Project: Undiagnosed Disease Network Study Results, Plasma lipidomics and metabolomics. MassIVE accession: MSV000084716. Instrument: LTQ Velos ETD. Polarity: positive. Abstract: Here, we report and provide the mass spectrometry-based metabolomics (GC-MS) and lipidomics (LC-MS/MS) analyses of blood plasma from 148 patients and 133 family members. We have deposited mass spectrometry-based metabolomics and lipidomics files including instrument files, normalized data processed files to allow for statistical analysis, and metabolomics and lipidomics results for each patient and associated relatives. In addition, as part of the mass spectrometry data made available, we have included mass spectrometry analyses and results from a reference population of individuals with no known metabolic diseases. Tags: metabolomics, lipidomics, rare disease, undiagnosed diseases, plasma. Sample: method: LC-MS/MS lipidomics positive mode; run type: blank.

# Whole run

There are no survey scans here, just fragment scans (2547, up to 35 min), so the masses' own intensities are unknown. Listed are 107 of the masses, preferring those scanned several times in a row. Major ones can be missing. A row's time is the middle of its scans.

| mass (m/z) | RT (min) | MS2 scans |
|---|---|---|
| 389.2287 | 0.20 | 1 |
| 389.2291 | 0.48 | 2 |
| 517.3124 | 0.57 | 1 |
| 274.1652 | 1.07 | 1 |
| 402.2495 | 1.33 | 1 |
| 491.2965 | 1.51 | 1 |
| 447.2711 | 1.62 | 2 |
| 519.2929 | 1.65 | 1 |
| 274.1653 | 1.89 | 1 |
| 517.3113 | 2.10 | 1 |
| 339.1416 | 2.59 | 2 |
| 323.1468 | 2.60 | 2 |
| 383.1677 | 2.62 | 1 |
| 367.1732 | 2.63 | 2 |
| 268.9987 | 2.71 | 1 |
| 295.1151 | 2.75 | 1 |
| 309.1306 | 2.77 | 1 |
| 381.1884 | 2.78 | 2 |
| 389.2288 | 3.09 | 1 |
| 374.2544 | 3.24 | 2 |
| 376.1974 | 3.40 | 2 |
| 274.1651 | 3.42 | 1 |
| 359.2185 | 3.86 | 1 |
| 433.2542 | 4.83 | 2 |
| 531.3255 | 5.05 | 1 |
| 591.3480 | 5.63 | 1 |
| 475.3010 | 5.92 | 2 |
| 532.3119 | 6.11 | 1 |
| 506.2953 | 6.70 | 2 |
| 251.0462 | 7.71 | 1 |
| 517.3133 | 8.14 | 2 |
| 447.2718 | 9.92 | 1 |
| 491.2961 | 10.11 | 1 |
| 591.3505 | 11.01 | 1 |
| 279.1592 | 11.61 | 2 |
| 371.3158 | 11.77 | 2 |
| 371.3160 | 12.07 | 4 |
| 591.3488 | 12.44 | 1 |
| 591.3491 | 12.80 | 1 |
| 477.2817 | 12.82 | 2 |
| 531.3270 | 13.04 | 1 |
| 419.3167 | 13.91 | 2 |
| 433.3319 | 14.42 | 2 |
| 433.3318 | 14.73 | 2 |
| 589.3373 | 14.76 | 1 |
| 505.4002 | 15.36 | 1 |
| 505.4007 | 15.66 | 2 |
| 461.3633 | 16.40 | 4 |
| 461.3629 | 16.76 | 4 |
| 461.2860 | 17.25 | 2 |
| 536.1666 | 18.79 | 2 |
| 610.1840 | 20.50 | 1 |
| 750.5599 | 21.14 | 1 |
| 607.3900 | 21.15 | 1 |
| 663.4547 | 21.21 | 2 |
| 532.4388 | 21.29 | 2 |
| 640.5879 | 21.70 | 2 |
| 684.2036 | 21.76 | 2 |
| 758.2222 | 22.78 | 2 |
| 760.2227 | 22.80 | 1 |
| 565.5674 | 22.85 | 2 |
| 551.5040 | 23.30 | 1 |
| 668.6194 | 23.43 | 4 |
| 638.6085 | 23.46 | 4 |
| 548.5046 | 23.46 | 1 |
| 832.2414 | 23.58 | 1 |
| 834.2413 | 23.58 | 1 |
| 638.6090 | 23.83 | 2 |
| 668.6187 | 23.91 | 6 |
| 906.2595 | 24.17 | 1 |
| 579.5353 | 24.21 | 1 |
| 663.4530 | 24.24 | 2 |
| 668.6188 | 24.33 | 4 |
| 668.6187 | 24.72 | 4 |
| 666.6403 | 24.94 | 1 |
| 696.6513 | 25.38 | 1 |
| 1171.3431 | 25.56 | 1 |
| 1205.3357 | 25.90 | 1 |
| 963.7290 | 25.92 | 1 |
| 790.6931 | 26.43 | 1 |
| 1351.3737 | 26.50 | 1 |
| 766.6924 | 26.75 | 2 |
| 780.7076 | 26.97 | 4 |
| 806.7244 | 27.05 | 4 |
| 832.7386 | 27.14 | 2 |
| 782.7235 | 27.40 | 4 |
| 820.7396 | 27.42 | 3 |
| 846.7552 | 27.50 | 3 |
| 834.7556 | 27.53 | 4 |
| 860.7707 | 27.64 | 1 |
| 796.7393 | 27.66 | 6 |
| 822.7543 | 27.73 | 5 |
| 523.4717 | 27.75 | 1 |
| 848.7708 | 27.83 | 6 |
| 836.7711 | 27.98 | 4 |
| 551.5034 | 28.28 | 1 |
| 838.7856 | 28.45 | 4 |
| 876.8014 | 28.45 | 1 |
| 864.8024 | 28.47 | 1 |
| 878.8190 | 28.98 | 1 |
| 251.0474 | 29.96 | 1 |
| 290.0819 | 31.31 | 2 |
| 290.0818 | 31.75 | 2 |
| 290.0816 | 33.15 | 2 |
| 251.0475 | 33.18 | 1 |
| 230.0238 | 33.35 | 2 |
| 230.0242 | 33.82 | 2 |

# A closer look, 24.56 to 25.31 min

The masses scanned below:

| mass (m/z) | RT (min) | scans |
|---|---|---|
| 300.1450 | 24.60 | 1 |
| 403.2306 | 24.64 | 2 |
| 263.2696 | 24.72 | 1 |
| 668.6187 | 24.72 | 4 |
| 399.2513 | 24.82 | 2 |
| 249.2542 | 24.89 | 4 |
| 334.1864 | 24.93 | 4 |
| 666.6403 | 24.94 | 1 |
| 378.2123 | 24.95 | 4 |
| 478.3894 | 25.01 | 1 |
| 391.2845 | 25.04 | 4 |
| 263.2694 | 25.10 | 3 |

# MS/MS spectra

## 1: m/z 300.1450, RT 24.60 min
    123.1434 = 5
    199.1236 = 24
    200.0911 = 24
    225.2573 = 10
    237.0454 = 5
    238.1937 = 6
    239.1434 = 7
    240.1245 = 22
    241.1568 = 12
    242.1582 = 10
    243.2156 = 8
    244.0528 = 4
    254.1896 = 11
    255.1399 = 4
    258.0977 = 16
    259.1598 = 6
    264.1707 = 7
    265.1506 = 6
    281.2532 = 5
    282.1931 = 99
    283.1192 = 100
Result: Losses from the precursor: NH3 to 283.1192, C3H6 to 258.0977, C2H4O2 to 240.1245.

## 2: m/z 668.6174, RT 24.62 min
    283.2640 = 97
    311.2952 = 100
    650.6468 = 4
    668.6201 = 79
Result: Best ion formula, uncertain: C41H82NO5+.
Peak assignments: 283.2640 C18H35O2+; 311.2952 C20H39O2+; 668.6201 C41H82NO5+ precursor

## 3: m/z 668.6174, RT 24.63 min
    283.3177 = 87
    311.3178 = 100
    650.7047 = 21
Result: Best ion formula, uncertain: C41H82NO5+. A better scan would help confirm this.

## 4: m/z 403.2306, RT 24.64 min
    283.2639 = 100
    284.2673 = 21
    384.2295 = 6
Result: Tentative formulas, best first: C24H35O3S+, score 0.25.

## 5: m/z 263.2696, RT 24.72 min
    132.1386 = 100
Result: Best ion formula, uncertain: C14H35N2O2+.
Peak assignments: 132.1386 C7H18NO+

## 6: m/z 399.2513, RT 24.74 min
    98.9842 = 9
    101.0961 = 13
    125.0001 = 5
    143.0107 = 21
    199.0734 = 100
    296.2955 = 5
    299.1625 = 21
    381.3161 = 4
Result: [M+H]+ of C18H39O7P. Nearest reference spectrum Tri(butoxyethyl)phosphate, CCCCOCCOP(=O)(OCCOCCCC)OCCOCCCC; the fit is partial, so an isomer is as likely.
Peak assignments: 98.9842 H4O4P+; 101.0961 C6H13O+; 125.0001 C2H6O4P+; 143.0107 C2H8O5P+; 199.0734 C6H16O5P+; 299.1625 C12H28O6P+

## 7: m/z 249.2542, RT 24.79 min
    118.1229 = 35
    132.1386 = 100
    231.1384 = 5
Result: By mass alone: 132.1386 C7H18NO+, 118.1229 C6H16NO+.

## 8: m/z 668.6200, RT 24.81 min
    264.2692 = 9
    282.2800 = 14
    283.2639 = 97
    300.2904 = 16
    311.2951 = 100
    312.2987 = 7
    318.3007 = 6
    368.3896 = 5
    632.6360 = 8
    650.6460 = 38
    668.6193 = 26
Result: Best ion formula, uncertain: C41H82NO5+.
Peak assignments: 264.2692 C18H34N+; 282.2800 C18H36NO+; 283.2639 C18H35O2+; 300.2904 C18H38NO2+; 311.2951 C20H39O2+; 318.3007 C18H40NO3+; 368.3896 C24H50NO+; 668.6193 C41H82NO5+ precursor

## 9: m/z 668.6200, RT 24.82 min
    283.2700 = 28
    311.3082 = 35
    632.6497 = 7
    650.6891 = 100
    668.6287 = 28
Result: Best ion formula, uncertain: C41H82NO5+. A better scan would help confirm this. Some main peaks are unassigned, so the spectrum may be mixed.

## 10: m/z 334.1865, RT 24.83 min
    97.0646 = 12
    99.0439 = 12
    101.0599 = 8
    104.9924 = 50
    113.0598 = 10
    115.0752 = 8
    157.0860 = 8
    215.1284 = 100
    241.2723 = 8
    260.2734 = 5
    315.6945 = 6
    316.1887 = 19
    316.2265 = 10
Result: By mass alone: 157.0860 C8H13O3+, 115.0752 C6H11O2+, 113.0598 C6H9O2+, 101.0599 C5H9O2+, 99.0439 C5H7O2+, 97.0646 C6H9O+.

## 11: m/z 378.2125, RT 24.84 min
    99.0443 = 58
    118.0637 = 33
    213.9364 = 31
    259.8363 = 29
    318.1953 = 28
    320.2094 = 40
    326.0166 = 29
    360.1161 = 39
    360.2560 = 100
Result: Best ion formula, uncertain: C17H32NO8+. A better scan would help confirm this.

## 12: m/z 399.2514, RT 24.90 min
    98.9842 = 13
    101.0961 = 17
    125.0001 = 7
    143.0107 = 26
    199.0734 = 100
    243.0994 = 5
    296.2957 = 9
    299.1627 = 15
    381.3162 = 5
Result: [M+H]+ of C18H39O7P. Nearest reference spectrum Tri(butoxyethyl)phosphate, CCCCOCCOP(=O)(OCCOCCCC)OCCOCCCC; the fit is partial, so an isomer is as likely.
Peak assignments: 125.0001 C2H6O4P+; 143.0107 C2H8O5P+; 199.0734 C6H16O5P+; 243.0994 C8H20O6P+; 299.1627 C12H28O6P+

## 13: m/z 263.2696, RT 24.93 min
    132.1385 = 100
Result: Best ion formula, uncertain: C14H35N2O2+.
Peak assignments: 132.1385 C7H18NO+

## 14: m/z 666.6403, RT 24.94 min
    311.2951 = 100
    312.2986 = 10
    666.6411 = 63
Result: Best ion formula, uncertain: C42H84NO4+.
Peak assignments: 311.2951 C20H39O2+; 666.6411 C42H84NO4+ precursor

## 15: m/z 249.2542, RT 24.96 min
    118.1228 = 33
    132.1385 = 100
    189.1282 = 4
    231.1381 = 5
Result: By mass alone: 132.1385 C7H18NO+, 118.1228 C6H16NO+.

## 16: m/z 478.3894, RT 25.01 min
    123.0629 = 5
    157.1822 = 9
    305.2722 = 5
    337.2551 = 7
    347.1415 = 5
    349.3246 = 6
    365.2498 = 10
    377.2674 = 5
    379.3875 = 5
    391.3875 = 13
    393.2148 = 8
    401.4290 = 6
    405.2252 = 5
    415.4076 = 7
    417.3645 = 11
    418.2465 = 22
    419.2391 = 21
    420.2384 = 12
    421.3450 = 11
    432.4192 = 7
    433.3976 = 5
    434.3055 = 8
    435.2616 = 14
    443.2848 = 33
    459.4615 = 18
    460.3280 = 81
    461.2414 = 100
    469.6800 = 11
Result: The ion is C29H52NO4+. A better scan would help confirm this.

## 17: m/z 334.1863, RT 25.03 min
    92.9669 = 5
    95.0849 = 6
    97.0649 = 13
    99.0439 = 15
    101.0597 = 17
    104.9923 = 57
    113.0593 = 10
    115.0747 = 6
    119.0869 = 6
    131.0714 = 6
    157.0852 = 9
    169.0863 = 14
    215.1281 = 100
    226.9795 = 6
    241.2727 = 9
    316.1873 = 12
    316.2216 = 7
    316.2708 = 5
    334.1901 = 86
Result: Best ion formula, uncertain: C15H28NO7+. The call may need more than this one scan.
Peak assignments: 95.0849 C7H11+; 97.0649 C6H9O+; 99.0439 C5H7O2+; 101.0597 C5H9O2+; 113.0593 C6H9O2+; 115.0747 C6H11O2+; 157.0852 C8H13O3+; 169.0863 C9H13O3+; 215.1281 C11H19O4+; 334.1901 C15H28NO7+ precursor

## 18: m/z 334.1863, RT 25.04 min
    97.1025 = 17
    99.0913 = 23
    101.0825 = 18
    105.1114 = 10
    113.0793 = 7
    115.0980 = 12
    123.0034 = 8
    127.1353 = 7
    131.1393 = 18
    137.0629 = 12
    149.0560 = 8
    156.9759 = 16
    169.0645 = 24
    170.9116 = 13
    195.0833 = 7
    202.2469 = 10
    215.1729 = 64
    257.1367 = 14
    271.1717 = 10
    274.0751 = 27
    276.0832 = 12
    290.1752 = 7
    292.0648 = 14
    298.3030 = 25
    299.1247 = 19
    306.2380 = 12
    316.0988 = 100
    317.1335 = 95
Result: By mass alone: 115.0980 C4H11N4+, 101.0825 C3H9N4+, 99.0913 C5H11N2+.

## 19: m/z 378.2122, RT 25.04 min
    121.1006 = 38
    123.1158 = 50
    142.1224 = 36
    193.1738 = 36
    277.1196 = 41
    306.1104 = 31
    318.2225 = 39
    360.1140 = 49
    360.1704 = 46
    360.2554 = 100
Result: Best ion formula, uncertain: C17H32NO8+. A better scan would help confirm this.

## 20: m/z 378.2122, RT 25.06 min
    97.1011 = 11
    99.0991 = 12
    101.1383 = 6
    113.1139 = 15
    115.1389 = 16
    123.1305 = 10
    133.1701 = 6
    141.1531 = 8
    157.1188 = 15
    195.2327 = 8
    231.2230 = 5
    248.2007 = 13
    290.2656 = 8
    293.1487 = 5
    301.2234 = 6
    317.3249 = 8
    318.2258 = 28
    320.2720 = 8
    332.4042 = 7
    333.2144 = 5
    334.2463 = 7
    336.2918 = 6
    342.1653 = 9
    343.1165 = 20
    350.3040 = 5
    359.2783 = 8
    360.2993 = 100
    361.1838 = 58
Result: Best ion formula, uncertain: C17H32NO8+. A better scan would help confirm this.

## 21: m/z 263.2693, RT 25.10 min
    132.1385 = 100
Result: Best ion formula, uncertain: C14H35N2O2+.
Peak assignments: 132.1385 C7H18NO+

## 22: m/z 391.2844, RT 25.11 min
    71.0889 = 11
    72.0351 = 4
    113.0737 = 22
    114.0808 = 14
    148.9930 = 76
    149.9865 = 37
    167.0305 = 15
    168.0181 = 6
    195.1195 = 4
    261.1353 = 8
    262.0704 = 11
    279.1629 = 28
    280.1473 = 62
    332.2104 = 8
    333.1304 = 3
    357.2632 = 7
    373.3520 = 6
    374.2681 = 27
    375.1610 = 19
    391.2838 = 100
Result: Best ion formula, uncertain: C24H39O4+. A better scan would help confirm this. Some main peaks are unassigned, so the spectrum may be mixed.

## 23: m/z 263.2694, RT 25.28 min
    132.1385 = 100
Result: Best ion formula, uncertain: C14H35N2O2+.
Peak assignments: 132.1385 C7H18NO+

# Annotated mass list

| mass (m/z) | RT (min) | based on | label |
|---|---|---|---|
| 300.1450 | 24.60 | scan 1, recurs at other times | unknown (perhaps background, or a peak's tail) |
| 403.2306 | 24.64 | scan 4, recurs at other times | unknown (perhaps background, or a peak's tail) |
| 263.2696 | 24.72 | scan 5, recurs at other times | tentatively C14H35N2O2+ (perhaps background, or a peak's tail) |
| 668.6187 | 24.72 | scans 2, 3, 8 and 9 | tentatively C41H82NO5+ |
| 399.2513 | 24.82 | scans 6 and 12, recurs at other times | tentatively Tri(butoxyethyl)phosphate or an isomer, C18H39O7P [M+H]+, usually a lab contaminant (perhaps background, or a peak's tail) |
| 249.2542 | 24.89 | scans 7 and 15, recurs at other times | unknown (perhaps background, or a peak's tail) |
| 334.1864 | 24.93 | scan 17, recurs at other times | tentatively C15H28NO7+ (perhaps background, or a peak's tail) |
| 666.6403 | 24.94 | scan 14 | tentatively C42H84NO4+ |
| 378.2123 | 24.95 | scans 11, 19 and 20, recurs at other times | tentatively C17H32NO8+ (perhaps background, or a peak's tail) |
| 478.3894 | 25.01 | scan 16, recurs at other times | probably C29H52NO4+ (perhaps background, or a peak's tail) |
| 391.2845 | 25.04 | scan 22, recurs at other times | tentatively C24H39O4+ (the spectrum may be mixed) (perhaps background, or a peak's tail) |
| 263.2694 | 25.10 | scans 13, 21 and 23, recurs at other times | tentatively C14H35N2O2+ (perhaps background, or a peak's tail) |